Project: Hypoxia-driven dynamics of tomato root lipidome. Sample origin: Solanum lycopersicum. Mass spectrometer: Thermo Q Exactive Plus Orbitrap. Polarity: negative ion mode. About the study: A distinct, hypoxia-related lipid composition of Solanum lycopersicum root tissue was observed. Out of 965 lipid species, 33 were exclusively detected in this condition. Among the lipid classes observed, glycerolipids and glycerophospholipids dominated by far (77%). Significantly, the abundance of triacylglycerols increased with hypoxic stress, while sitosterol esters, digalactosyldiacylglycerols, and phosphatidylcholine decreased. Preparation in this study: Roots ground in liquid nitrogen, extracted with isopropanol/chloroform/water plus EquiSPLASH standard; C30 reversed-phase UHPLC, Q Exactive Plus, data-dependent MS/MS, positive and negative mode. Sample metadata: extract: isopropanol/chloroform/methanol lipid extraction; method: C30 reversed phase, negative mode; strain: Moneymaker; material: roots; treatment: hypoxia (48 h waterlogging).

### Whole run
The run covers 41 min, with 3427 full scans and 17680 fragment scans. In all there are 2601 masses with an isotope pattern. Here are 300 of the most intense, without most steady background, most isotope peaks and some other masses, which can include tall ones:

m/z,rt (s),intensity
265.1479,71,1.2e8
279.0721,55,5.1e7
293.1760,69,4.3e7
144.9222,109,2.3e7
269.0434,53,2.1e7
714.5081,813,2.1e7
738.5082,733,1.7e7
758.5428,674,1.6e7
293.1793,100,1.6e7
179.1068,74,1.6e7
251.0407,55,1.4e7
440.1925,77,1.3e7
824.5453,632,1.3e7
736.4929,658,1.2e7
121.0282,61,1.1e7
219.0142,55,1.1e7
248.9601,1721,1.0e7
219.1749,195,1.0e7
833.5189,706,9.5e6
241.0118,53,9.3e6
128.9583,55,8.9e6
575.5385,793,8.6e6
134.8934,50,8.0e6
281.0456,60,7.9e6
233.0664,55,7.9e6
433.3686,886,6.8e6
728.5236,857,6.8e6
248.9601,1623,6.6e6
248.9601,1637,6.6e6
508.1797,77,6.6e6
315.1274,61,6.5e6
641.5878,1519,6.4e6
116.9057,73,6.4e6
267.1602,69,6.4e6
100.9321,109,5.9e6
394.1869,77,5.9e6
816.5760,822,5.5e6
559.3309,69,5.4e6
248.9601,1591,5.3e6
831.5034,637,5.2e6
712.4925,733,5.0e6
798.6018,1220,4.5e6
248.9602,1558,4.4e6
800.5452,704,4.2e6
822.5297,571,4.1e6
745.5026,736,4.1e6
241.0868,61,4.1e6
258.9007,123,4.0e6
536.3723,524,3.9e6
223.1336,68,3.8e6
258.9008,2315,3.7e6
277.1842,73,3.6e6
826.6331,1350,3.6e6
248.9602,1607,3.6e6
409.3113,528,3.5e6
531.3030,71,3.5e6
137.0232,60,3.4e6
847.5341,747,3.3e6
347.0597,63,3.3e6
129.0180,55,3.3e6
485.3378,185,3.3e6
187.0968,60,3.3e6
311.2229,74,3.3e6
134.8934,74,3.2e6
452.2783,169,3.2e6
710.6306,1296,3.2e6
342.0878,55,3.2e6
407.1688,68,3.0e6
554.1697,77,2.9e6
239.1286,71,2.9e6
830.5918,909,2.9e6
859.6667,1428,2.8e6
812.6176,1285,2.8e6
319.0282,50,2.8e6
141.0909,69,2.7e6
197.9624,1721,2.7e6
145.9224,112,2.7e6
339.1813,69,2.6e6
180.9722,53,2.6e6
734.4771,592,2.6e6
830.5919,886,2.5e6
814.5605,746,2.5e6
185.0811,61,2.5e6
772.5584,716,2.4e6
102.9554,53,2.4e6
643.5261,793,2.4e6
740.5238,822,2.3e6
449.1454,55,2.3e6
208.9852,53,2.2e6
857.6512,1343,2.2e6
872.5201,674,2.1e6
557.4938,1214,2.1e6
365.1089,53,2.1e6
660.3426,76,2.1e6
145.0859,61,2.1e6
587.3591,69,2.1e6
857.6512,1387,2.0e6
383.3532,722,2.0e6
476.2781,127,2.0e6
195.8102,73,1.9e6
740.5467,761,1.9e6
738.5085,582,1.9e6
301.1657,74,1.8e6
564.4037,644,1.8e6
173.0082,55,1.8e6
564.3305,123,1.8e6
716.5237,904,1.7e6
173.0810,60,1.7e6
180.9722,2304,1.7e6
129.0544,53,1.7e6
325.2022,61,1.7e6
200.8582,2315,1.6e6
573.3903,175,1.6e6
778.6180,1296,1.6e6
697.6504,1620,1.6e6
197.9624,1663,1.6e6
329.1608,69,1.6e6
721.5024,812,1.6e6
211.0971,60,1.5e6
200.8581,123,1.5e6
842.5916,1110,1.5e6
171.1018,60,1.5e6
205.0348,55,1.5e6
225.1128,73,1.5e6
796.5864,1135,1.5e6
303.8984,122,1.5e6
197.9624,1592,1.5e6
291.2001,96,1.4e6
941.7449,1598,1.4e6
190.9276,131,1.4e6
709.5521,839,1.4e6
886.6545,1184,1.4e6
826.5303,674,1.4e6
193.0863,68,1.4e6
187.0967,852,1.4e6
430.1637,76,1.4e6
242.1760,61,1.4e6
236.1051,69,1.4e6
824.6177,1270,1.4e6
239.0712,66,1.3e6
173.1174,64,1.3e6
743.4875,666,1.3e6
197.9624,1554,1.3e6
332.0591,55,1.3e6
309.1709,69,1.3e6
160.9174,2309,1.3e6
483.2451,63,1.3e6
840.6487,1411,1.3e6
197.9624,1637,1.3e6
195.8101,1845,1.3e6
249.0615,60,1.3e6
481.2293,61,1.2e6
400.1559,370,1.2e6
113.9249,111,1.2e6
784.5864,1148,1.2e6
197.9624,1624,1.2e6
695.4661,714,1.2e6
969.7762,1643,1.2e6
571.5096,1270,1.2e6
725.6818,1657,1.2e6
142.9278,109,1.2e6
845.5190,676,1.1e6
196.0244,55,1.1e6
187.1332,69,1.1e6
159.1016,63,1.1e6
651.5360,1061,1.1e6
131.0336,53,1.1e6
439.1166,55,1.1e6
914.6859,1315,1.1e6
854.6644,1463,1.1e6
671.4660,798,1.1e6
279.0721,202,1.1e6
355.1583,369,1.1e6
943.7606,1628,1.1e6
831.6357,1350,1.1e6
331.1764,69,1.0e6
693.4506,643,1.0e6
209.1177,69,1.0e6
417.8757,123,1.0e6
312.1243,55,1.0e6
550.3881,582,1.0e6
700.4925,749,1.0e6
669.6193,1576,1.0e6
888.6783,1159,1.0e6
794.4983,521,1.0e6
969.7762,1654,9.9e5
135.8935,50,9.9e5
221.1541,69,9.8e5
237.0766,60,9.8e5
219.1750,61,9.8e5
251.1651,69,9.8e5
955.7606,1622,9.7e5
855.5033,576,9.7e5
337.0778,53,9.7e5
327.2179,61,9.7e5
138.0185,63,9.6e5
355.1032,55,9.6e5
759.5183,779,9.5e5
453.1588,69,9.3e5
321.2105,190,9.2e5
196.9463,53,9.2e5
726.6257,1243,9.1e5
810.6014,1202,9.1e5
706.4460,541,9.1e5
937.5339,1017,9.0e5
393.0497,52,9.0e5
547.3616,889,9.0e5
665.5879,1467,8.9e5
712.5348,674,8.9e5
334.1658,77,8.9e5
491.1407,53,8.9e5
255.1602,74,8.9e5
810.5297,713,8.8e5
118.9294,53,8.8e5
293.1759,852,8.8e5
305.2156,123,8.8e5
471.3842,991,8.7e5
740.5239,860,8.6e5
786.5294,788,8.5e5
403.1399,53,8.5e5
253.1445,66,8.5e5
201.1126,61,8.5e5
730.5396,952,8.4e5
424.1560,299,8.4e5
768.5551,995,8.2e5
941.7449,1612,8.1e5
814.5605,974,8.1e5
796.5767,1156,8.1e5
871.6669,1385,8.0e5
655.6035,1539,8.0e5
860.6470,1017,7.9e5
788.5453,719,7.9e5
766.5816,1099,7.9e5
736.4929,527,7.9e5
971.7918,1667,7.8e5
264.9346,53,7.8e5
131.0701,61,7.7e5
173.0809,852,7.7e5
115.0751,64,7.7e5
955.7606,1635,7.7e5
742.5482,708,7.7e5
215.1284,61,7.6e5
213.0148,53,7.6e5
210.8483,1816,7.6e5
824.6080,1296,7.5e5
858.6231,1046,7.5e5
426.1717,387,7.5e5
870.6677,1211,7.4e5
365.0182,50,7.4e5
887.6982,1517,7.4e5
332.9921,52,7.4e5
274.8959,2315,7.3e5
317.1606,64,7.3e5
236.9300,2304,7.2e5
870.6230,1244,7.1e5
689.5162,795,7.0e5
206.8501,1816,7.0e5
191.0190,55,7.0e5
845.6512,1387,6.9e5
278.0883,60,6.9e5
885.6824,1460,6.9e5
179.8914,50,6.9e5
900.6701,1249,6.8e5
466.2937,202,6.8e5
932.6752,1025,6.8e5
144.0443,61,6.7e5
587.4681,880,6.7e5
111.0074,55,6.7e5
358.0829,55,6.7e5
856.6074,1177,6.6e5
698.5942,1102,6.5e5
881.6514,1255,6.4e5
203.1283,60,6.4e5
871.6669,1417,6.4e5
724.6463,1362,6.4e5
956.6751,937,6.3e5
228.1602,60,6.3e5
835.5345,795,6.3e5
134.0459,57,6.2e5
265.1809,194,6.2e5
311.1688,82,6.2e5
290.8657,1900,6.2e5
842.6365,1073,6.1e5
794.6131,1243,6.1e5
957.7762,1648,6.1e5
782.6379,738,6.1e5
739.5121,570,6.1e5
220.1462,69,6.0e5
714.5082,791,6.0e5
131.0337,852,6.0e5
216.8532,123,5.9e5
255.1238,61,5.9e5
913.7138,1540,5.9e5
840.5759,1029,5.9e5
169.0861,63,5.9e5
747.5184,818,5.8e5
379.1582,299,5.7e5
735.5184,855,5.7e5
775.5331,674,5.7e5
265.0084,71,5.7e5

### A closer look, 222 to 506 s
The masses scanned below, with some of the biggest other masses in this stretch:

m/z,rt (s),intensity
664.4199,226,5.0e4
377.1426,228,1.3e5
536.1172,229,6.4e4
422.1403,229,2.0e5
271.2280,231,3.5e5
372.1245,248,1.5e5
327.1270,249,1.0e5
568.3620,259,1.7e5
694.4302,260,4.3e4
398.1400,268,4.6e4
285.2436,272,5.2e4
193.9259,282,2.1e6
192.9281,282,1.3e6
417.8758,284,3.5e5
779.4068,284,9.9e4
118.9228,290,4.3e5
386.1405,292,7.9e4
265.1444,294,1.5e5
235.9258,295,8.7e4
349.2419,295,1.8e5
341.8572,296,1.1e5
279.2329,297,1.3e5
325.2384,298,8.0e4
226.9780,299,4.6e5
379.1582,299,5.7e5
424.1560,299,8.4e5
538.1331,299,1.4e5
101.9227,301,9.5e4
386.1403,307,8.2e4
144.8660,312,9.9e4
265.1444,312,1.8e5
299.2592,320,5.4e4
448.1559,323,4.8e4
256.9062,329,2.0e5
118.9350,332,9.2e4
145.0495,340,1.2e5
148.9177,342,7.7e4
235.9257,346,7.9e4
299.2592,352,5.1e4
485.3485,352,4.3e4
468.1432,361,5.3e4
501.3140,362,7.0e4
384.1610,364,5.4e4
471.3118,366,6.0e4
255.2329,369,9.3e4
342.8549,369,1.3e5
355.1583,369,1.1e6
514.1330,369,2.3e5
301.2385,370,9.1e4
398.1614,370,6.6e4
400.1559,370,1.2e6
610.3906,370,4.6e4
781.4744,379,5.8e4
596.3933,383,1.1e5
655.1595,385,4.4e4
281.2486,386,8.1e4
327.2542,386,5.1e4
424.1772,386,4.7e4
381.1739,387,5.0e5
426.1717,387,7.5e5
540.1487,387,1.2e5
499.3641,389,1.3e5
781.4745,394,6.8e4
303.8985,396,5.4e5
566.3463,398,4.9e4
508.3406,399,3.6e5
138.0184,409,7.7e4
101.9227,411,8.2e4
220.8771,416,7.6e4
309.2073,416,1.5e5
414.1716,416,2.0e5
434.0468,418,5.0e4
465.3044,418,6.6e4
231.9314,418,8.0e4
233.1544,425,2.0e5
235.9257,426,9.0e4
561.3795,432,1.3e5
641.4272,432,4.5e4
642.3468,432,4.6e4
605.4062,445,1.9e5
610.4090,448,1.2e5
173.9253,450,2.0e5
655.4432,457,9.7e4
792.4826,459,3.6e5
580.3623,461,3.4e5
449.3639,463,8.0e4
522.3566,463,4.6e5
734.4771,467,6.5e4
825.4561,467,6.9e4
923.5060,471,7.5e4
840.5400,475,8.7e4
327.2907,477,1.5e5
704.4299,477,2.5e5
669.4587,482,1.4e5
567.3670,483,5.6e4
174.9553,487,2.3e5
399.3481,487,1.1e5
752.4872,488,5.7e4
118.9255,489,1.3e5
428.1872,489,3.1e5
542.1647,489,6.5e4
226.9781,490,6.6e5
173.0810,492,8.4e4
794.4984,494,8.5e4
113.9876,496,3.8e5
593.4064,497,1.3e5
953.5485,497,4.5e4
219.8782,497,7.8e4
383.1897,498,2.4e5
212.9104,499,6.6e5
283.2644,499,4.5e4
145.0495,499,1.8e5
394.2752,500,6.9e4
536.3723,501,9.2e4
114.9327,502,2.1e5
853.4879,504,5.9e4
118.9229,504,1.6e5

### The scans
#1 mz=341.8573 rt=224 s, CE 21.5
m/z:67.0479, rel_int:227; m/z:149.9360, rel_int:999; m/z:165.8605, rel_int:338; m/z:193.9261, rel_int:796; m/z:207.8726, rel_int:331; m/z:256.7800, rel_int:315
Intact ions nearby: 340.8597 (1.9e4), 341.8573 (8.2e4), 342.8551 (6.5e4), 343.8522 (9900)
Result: Reads as inorganic or metal-containing ion. This scan alone may not settle the call.

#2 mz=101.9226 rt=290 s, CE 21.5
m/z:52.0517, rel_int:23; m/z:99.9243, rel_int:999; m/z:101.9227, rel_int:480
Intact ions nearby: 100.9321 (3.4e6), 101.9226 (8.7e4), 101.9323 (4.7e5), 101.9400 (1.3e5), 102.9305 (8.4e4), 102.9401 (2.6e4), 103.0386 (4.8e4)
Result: Reads as inorganic or metal-containing ion. This scan alone may not settle the call. The spectrum may be mixed.

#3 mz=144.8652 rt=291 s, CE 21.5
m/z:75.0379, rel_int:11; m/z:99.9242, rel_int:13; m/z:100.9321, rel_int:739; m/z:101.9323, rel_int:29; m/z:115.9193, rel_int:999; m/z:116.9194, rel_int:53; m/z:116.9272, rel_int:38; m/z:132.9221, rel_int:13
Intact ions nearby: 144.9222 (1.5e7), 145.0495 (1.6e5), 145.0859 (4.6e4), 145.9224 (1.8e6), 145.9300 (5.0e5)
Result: Reads as inorganic or metal-containing ion. The spectrum may be mixed.

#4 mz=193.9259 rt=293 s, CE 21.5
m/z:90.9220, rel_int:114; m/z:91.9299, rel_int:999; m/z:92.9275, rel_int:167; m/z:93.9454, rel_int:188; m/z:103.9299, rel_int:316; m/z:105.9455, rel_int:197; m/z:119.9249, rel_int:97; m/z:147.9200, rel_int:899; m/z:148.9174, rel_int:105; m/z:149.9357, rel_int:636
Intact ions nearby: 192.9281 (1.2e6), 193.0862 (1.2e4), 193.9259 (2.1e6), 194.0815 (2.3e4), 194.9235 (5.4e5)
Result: Reads as inorganic or metal-containing ion.

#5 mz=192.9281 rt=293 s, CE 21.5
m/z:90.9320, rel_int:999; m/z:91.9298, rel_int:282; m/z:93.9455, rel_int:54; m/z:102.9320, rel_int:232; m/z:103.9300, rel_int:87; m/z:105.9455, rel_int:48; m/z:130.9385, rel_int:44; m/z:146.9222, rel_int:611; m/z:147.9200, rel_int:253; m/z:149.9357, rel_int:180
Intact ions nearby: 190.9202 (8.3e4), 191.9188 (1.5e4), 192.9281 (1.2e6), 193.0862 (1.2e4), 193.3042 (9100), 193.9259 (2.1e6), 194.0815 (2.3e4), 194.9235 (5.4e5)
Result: Reads as inorganic or metal-containing ion.

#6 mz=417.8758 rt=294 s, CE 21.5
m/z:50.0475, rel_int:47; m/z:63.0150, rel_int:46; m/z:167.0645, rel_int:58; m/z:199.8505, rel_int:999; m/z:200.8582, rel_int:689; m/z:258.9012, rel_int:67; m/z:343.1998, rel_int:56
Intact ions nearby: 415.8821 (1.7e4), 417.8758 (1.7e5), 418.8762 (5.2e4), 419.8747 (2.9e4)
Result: Reads as inorganic or metal-containing ion.

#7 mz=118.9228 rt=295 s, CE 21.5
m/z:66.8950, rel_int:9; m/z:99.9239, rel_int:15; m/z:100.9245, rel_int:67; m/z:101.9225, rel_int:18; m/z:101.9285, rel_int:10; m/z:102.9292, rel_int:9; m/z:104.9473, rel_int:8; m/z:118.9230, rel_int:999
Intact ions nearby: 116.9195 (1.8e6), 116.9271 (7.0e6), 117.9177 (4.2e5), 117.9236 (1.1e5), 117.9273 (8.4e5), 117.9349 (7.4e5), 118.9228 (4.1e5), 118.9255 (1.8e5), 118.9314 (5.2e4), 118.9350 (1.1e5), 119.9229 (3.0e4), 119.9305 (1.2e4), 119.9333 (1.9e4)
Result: Reads as inorganic or metal-containing ion.

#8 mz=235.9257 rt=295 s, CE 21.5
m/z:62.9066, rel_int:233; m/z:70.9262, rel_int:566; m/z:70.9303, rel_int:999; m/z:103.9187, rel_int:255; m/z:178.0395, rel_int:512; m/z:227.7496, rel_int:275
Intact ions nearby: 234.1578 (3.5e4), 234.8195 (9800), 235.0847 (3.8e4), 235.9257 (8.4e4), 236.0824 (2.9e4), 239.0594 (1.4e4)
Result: Reads as inorganic or metal-containing ion.

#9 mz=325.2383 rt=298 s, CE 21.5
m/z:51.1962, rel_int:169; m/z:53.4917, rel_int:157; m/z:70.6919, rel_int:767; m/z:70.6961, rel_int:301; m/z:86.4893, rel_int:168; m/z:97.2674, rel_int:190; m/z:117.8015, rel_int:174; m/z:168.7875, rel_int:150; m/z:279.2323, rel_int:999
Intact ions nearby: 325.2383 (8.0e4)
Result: The ion is C19H33O4-. This scan alone may not settle the call. Some main peaks are unassigned, so the spectrum may be mixed.

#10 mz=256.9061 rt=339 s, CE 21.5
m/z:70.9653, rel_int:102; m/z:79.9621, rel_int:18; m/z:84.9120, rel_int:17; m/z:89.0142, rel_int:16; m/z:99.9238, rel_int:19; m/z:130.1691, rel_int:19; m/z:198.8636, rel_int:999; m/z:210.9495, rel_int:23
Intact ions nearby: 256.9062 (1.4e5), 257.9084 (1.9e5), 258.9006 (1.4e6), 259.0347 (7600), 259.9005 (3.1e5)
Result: Reads as inorganic or metal-containing ion. This scan alone may not settle the call.

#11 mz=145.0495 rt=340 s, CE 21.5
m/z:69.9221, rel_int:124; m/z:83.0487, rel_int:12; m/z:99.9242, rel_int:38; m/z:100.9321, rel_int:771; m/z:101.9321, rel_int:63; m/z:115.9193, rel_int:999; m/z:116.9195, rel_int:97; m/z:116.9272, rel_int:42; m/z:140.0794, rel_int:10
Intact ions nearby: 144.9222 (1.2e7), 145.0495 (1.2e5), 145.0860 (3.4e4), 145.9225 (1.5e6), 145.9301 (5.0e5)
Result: Reads as inorganic or metal-containing ion. The spectrum may be mixed.

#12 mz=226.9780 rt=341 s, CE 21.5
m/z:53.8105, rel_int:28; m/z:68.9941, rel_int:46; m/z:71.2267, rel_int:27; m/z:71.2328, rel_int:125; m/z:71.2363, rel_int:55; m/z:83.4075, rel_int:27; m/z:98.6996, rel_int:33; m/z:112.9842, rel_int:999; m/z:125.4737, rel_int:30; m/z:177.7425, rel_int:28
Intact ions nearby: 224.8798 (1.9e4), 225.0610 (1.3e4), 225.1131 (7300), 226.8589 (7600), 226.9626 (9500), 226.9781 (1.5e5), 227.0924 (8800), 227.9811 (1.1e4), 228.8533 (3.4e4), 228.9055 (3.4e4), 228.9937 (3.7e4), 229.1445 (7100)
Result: Reads as inorganic or metal-containing ion. This scan alone may not settle the call.

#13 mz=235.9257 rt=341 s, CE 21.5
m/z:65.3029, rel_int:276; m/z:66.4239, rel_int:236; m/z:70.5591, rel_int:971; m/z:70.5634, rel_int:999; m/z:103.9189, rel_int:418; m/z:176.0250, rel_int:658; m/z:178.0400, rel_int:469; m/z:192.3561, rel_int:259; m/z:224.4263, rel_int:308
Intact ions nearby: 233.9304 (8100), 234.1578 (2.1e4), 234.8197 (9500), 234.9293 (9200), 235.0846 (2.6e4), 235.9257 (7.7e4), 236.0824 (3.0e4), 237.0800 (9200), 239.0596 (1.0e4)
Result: Reads as inorganic or metal-containing ion. This scan alone may not settle the call.

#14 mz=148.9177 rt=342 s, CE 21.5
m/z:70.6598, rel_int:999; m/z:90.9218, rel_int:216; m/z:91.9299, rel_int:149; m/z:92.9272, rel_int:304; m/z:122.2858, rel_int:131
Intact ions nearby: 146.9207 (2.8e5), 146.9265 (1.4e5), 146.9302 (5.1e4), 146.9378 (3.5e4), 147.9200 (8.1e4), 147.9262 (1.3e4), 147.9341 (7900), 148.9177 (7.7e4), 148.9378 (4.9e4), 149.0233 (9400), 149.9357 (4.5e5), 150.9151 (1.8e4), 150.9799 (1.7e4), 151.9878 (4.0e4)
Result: Reads as inorganic or metal-containing ion.

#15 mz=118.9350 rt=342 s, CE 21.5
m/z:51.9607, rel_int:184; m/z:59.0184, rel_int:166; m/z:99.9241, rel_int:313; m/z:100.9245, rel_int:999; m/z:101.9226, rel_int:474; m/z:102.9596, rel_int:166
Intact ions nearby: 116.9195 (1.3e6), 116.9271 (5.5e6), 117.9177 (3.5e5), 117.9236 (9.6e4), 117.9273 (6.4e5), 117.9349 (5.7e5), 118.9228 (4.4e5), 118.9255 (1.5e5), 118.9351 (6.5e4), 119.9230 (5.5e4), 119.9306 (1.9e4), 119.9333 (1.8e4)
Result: Reads as inorganic or metal-containing ion. This scan alone may not settle the call. The spectrum may be mixed.

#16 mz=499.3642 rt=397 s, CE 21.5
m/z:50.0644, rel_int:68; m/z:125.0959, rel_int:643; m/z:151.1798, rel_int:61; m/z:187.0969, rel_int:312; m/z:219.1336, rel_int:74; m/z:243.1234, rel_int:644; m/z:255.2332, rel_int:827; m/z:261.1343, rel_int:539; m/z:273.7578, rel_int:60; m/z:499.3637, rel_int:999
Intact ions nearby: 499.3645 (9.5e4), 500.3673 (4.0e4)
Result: The ion is C28H51O7-.
Assigned peaks:
  187.0969 C9H15O4-
  243.1234 C12H19O5-
  255.2332 C16H31O2-
  261.1343 C12H21O6-
  499.3637 C28H51O7- (precursor)

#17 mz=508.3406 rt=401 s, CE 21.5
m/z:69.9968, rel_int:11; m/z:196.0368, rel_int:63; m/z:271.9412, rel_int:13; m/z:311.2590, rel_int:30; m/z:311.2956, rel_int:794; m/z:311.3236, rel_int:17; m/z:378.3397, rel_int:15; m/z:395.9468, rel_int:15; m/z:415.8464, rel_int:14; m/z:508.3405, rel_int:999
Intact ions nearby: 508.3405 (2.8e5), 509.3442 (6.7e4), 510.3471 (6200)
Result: [M-H]- of LPE 20:0, C25H52NO7P (rule-based lipid annotation).
Assigned peaks:
  311.2956 C20H39O2- (C5H12NO5P lost)
  508.3405 C25H51NO7P- (precursor)

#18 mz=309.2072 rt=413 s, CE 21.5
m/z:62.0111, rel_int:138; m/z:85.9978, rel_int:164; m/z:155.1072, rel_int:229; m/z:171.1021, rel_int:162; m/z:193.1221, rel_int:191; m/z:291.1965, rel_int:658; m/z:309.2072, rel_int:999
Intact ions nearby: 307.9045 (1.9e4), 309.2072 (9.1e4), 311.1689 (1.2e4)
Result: Likely formula C18H30O4 ([M-H]-, ion C18H29O4-).
Assigned peaks:
  155.1072 C9H15O2- (C9H14O2 lost)
  171.1021 C9H15O3- (C9H14O lost)
  291.1965 C18H27O3- (H2O lost)
  309.2072 C18H29O4- (precursor)

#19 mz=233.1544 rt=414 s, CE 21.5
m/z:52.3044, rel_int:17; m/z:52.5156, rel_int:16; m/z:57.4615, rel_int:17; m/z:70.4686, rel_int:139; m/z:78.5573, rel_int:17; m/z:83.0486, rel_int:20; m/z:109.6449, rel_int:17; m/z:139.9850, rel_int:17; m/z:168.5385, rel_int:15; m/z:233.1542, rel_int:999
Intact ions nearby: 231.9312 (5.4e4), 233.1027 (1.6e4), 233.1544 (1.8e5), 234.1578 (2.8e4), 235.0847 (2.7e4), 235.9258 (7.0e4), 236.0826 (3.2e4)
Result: Best ion formula, uncertain: C15H21O2-. This scan alone may not settle the call.

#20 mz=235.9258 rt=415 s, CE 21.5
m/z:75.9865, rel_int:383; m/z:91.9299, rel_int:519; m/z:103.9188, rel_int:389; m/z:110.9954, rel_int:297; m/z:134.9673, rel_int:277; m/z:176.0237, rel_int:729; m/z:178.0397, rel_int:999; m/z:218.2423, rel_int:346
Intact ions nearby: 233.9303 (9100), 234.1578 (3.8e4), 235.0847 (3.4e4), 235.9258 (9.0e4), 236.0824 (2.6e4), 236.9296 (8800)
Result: Reads as inorganic or metal-containing ion. This scan alone may not settle the call.

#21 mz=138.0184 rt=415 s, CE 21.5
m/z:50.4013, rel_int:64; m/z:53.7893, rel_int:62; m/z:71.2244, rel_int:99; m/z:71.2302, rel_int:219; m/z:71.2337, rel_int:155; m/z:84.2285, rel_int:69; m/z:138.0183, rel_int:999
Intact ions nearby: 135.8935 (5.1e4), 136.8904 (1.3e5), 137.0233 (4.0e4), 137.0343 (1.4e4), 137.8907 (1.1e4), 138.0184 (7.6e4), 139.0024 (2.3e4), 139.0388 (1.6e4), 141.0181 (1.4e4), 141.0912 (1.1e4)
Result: Reads as inorganic or metal-containing ion. This scan alone may not settle the call.

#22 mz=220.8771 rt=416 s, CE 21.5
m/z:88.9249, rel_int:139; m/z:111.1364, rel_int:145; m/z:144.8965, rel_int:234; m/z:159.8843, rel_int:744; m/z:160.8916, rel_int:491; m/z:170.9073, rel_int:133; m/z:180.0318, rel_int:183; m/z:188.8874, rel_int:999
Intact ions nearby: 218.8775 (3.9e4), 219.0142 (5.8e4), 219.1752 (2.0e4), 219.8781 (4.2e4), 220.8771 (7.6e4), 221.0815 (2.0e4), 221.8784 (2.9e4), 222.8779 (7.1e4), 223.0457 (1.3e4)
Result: Reads as inorganic or metal-containing ion.

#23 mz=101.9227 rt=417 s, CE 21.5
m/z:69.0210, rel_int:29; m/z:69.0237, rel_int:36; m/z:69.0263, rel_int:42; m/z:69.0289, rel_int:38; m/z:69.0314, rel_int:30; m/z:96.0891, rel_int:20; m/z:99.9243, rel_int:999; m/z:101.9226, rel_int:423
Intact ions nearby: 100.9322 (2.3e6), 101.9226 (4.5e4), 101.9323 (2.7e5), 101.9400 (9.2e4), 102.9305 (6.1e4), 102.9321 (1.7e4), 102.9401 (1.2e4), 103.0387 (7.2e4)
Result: Reads as inorganic or metal-containing ion. This scan alone may not settle the call. The spectrum may be mixed.

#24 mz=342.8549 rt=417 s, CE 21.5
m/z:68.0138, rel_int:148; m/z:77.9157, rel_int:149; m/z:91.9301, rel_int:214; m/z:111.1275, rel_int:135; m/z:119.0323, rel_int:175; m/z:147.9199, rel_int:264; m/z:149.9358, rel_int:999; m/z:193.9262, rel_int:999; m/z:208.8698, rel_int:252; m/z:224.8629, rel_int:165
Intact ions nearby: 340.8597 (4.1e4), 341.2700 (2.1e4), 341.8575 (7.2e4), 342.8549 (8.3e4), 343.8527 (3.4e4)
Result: Reads as inorganic or metal-containing ion.

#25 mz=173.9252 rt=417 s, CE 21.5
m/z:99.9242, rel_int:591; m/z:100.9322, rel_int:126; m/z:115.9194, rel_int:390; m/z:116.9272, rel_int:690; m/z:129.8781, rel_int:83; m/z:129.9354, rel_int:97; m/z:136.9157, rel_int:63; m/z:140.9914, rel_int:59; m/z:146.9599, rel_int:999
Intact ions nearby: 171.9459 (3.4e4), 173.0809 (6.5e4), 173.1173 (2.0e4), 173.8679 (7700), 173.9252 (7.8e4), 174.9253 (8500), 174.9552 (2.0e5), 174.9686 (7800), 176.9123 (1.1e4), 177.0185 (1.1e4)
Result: Reads as inorganic or metal-containing ion.

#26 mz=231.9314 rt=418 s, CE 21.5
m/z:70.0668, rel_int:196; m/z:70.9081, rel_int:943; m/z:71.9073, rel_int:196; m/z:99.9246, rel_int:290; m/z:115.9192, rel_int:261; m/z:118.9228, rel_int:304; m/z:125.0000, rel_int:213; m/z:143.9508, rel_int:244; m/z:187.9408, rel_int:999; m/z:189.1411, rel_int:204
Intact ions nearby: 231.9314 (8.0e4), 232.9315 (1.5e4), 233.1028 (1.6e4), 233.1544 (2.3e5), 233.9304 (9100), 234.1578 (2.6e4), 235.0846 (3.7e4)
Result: Reads as inorganic or metal-containing ion.

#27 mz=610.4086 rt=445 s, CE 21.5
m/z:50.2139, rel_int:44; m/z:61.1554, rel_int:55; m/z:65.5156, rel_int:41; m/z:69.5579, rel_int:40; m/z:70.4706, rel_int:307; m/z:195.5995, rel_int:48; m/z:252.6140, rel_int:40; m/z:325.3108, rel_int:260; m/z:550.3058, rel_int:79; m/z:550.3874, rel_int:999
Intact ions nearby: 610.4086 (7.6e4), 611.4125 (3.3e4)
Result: The ion is C30H61NO9P-.
Assigned peaks:
  325.3108 C21H41O2-
  550.3874 C28H57NO7P- (C2H4O2 lost)

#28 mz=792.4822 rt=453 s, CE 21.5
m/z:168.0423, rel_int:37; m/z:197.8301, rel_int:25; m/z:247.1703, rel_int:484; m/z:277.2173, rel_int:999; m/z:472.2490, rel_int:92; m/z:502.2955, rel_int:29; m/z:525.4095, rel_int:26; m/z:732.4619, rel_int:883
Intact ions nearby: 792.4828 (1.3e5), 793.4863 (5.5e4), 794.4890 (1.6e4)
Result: Level 3: PC 16:4_18:3 | C42H70NO8P | [M+HCOO]-. Double-bond positions are not determined.
Assigned peaks:
  247.1703 C16H23O2-
  277.2173 C18H29O2-
  732.4619 C41H67NO8P- (C2H4O2 lost)

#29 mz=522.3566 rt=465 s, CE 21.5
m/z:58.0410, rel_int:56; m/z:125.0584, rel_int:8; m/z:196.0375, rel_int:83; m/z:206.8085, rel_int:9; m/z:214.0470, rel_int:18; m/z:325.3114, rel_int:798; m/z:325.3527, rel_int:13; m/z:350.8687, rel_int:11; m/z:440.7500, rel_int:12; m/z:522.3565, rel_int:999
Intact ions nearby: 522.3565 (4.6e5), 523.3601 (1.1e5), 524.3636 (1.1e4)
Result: [M-H]- of LPE 21:0, C26H54NO7P (rule-based lipid annotation).
Assigned peaks:
  196.0375 C5H11NO5P-
  325.3114 C21H41O2- (C5H12NO5P lost)
  522.3565 C26H53NO7P- (precursor)

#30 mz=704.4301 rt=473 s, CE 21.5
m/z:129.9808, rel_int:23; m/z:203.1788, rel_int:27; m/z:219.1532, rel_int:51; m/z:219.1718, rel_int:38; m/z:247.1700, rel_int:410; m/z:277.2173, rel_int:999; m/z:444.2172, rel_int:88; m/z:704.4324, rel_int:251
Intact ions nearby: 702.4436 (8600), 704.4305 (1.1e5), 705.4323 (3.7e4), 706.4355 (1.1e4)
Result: [M-H]- of PE 34:7, C39H64NO8P.
Assigned peaks:
  247.1700 C16H23O2-
  277.2173 C18H29O2-
  704.4324 C39H63NO8P- (precursor)

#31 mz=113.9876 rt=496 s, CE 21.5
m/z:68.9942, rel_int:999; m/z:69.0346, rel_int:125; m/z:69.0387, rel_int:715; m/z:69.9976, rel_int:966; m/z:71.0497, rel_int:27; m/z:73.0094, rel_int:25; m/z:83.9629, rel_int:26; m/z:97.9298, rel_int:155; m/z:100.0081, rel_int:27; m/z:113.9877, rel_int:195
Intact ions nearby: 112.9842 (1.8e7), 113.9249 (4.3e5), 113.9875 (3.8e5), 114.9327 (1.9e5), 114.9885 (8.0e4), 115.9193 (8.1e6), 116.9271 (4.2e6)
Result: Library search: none. No formula scored well. Precursor loses CO2 to 69.9976. The spectrum may be mixed.

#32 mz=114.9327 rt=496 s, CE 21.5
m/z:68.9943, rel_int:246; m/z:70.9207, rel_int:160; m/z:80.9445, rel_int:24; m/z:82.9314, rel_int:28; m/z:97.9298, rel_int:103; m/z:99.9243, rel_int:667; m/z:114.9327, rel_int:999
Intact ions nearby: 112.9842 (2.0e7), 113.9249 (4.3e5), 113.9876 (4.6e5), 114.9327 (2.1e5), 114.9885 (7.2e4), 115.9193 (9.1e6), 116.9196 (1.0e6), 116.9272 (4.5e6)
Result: Reads as inorganic or metal-containing ion. This scan alone may not settle the call.

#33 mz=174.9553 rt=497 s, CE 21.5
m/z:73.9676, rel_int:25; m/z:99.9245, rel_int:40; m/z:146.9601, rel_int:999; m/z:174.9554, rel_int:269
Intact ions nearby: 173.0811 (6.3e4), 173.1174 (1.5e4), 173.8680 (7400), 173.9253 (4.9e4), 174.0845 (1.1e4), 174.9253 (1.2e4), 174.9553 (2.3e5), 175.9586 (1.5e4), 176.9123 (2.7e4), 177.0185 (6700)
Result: Reads as inorganic or metal-containing ion. This scan alone may not settle the call.

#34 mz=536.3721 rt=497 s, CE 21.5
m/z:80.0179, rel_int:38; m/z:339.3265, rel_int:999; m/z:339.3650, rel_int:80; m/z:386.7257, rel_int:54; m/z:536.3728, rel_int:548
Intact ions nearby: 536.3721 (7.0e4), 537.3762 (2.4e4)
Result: Tentatively the lipid LPE 22:0 (C27H56NO7P, [M-H]-).
Assigned peaks:
  339.3265 C22H43O2- (C5H12NO5P lost)
  536.3728 C27H55NO7P- (precursor)

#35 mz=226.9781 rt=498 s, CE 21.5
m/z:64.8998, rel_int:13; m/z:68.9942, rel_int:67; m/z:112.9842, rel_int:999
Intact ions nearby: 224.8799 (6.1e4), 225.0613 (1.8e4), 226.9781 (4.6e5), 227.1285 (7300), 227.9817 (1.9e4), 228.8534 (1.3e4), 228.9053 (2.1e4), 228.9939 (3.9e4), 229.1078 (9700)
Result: Reads as inorganic or metal-containing ion. This scan alone may not settle the call.

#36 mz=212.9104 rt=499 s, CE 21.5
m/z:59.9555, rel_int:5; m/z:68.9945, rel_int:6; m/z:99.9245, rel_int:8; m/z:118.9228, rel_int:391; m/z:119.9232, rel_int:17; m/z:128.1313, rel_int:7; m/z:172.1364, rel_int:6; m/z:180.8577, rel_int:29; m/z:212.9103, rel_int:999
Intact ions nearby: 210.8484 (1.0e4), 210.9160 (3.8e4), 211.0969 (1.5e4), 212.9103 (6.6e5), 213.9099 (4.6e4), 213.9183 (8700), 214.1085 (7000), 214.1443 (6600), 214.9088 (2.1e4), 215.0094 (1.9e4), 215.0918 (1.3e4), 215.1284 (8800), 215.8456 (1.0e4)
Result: Reads as inorganic or metal-containing ion.

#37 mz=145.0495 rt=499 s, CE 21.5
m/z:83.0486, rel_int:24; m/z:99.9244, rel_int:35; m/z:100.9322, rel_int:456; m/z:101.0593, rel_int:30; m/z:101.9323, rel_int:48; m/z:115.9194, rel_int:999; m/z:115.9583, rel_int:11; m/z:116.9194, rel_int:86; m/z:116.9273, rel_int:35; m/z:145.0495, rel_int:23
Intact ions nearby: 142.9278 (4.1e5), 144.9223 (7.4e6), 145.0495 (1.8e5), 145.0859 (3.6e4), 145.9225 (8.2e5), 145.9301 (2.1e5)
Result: Reads as inorganic or metal-containing ion. The spectrum may be mixed.

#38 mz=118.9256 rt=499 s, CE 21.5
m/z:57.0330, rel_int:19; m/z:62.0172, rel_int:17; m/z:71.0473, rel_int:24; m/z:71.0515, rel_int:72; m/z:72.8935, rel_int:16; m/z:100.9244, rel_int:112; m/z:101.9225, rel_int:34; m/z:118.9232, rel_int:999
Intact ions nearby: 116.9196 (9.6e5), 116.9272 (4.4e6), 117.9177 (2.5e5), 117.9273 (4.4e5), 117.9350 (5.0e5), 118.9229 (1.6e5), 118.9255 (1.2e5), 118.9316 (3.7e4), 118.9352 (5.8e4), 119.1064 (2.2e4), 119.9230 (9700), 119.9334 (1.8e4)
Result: Reads as inorganic or metal-containing ion. The spectrum may be mixed.

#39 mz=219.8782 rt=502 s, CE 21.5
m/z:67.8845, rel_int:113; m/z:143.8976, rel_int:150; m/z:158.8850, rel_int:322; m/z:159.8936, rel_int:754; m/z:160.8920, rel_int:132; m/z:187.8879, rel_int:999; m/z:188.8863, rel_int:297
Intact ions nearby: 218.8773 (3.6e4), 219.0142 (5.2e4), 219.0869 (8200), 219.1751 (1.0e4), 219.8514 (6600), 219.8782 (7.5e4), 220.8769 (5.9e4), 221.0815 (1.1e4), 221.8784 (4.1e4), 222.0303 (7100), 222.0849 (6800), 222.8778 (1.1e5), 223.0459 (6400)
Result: Reads as inorganic or metal-containing ion.

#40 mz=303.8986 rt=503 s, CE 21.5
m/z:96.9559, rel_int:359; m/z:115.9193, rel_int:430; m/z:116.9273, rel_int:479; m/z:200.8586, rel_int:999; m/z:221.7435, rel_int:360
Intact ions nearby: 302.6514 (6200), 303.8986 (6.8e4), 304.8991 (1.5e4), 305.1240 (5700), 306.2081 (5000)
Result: Reads as inorganic or metal-containing ion.

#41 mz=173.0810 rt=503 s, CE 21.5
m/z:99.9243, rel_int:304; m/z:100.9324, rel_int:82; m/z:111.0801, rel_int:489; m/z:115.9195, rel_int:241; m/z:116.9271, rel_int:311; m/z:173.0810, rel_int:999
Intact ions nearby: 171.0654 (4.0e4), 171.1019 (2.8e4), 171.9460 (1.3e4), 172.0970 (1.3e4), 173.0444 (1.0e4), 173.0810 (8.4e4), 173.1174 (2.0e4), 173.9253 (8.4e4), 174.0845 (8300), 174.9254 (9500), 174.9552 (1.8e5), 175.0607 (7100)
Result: Reads as inorganic or metal-containing ion.

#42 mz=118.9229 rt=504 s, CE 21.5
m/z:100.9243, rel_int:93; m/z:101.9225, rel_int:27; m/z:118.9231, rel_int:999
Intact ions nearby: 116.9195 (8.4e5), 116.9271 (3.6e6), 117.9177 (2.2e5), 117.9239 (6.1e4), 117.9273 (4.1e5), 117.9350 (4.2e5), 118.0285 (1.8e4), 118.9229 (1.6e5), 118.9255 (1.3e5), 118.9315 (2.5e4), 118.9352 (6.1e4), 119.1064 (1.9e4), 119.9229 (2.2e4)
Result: Reads as inorganic or metal-containing ion. This scan alone may not settle the call. The spectrum may be mixed.

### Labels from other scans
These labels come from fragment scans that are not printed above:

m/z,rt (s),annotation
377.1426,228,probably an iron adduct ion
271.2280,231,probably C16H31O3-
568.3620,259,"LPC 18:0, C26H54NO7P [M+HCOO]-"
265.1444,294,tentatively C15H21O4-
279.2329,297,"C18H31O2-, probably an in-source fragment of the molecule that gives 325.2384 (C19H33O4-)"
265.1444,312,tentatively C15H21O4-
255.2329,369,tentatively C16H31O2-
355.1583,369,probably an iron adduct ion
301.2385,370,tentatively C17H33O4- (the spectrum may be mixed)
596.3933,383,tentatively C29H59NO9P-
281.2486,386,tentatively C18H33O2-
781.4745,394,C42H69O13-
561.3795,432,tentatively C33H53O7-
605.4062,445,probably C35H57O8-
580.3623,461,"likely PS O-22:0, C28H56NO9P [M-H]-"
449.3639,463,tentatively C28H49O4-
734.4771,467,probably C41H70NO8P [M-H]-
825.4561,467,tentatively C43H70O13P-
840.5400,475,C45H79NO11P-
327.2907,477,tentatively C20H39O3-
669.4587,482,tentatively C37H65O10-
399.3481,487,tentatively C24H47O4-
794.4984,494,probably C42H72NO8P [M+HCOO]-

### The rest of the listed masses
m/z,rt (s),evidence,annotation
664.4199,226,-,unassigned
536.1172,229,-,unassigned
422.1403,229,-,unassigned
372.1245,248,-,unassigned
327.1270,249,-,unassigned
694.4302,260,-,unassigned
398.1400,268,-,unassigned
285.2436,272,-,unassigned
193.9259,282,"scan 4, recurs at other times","probably an inorganic or metal-containing ion (perhaps background, or a peak's tail)"
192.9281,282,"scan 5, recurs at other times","probably an inorganic or metal-containing ion (perhaps background, or a peak's tail)"
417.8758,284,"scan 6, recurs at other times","probably an inorganic or metal-containing ion (perhaps background, or a peak's tail)"
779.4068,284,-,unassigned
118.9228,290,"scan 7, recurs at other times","probably an inorganic or metal-containing ion (perhaps background, or a peak's tail)"
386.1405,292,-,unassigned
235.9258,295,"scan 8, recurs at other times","probably an inorganic or metal-containing ion (perhaps background, or a peak's tail)"
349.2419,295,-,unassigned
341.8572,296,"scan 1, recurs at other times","probably an inorganic or metal-containing ion (perhaps background, or a peak's tail)"
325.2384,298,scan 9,probably C19H33O4- (the spectrum may be mixed)
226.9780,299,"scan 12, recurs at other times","probably an inorganic or metal-containing ion (perhaps background, or a peak's tail)"
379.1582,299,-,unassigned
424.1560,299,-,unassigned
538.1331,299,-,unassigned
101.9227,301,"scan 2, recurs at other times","probably an inorganic or metal-containing ion (perhaps background, or a peak's tail)"
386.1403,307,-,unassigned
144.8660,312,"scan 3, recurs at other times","probably an inorganic or metal-containing ion (perhaps background, or a peak's tail)"
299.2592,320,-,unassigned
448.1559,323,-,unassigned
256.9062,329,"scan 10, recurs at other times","probably an inorganic or metal-containing ion (perhaps background, or a peak's tail)"
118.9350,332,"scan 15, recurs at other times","probably an inorganic or metal-containing ion (perhaps background, or a peak's tail)"
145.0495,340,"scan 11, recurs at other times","probably an inorganic or metal-containing ion (perhaps background, or a peak's tail)"
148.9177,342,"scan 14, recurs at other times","probably an inorganic or metal-containing ion (perhaps background, or a peak's tail)"
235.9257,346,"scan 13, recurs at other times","probably an inorganic or metal-containing ion (perhaps background, or a peak's tail)"
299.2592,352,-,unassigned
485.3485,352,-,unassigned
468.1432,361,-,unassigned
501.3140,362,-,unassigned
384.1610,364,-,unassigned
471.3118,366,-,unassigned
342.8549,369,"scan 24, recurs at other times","probably an inorganic or metal-containing ion (perhaps background, or a peak's tail)"
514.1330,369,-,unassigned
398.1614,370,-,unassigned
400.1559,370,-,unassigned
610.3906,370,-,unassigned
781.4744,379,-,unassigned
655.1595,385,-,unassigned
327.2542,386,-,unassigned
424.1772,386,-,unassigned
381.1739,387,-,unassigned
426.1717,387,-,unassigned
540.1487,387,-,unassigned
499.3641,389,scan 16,C28H51O7-
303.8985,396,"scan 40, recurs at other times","probably an inorganic or metal-containing ion (perhaps background, or a peak's tail)"
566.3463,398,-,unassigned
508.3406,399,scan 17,"LPE 20:0, C25H52NO7P [M-H]-"
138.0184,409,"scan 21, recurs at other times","probably an inorganic or metal-containing ion (perhaps background, or a peak's tail)"
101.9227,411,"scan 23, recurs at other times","probably an inorganic or metal-containing ion (perhaps background, or a peak's tail)"
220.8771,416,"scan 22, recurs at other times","probably an inorganic or metal-containing ion (perhaps background, or a peak's tail)"
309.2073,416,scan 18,probably C18H30O4 [M-H]-
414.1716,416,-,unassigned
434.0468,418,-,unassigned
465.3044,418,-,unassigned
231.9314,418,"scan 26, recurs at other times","probably an inorganic or metal-containing ion (perhaps background, or a peak's tail)"
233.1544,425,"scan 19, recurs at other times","tentatively C15H21O2- (perhaps background, or a peak's tail)"
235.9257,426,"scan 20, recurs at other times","probably an inorganic or metal-containing ion (perhaps background, or a peak's tail)"
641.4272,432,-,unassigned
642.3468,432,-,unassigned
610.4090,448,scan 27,C30H61NO9P-
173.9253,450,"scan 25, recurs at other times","probably an inorganic or metal-containing ion (perhaps background, or a peak's tail)"
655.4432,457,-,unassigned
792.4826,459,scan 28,"PC 16:4_18:3, C42H70NO8P [M+HCOO]-"
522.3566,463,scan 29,"LPE 21:0, C26H54NO7P [M-H]-"
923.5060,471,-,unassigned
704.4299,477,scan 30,"PE 34:7, C39H64NO8P [M-H]-"
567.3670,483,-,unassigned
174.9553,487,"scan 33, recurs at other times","probably an inorganic or metal-containing ion (perhaps background, or a peak's tail)"
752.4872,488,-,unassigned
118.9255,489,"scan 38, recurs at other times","probably an inorganic or metal-containing ion (perhaps background, or a peak's tail)"
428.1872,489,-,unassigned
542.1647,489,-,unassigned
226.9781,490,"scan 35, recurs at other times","probably an inorganic or metal-containing ion (perhaps background, or a peak's tail)"
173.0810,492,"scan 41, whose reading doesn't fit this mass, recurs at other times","unassigned (perhaps background, or a peak's tail)"
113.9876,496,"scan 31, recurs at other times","unassigned (perhaps background, or a peak's tail)"
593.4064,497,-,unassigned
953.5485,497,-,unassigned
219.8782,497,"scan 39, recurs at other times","probably an inorganic or metal-containing ion (perhaps background, or a peak's tail)"
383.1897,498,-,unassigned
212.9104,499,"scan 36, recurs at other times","probably an inorganic or metal-containing ion (perhaps background, or a peak's tail)"
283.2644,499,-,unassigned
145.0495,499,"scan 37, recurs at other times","probably an inorganic or metal-containing ion (perhaps background, or a peak's tail)"
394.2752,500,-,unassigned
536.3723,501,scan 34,"tentatively LPE 22:0, C27H56NO7P [M-H]-"
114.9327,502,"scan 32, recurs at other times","probably an inorganic or metal-containing ion (perhaps background, or a peak's tail)"
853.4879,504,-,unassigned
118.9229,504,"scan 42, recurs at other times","probably an inorganic or metal-containing ion (perhaps background, or a peak's tail)"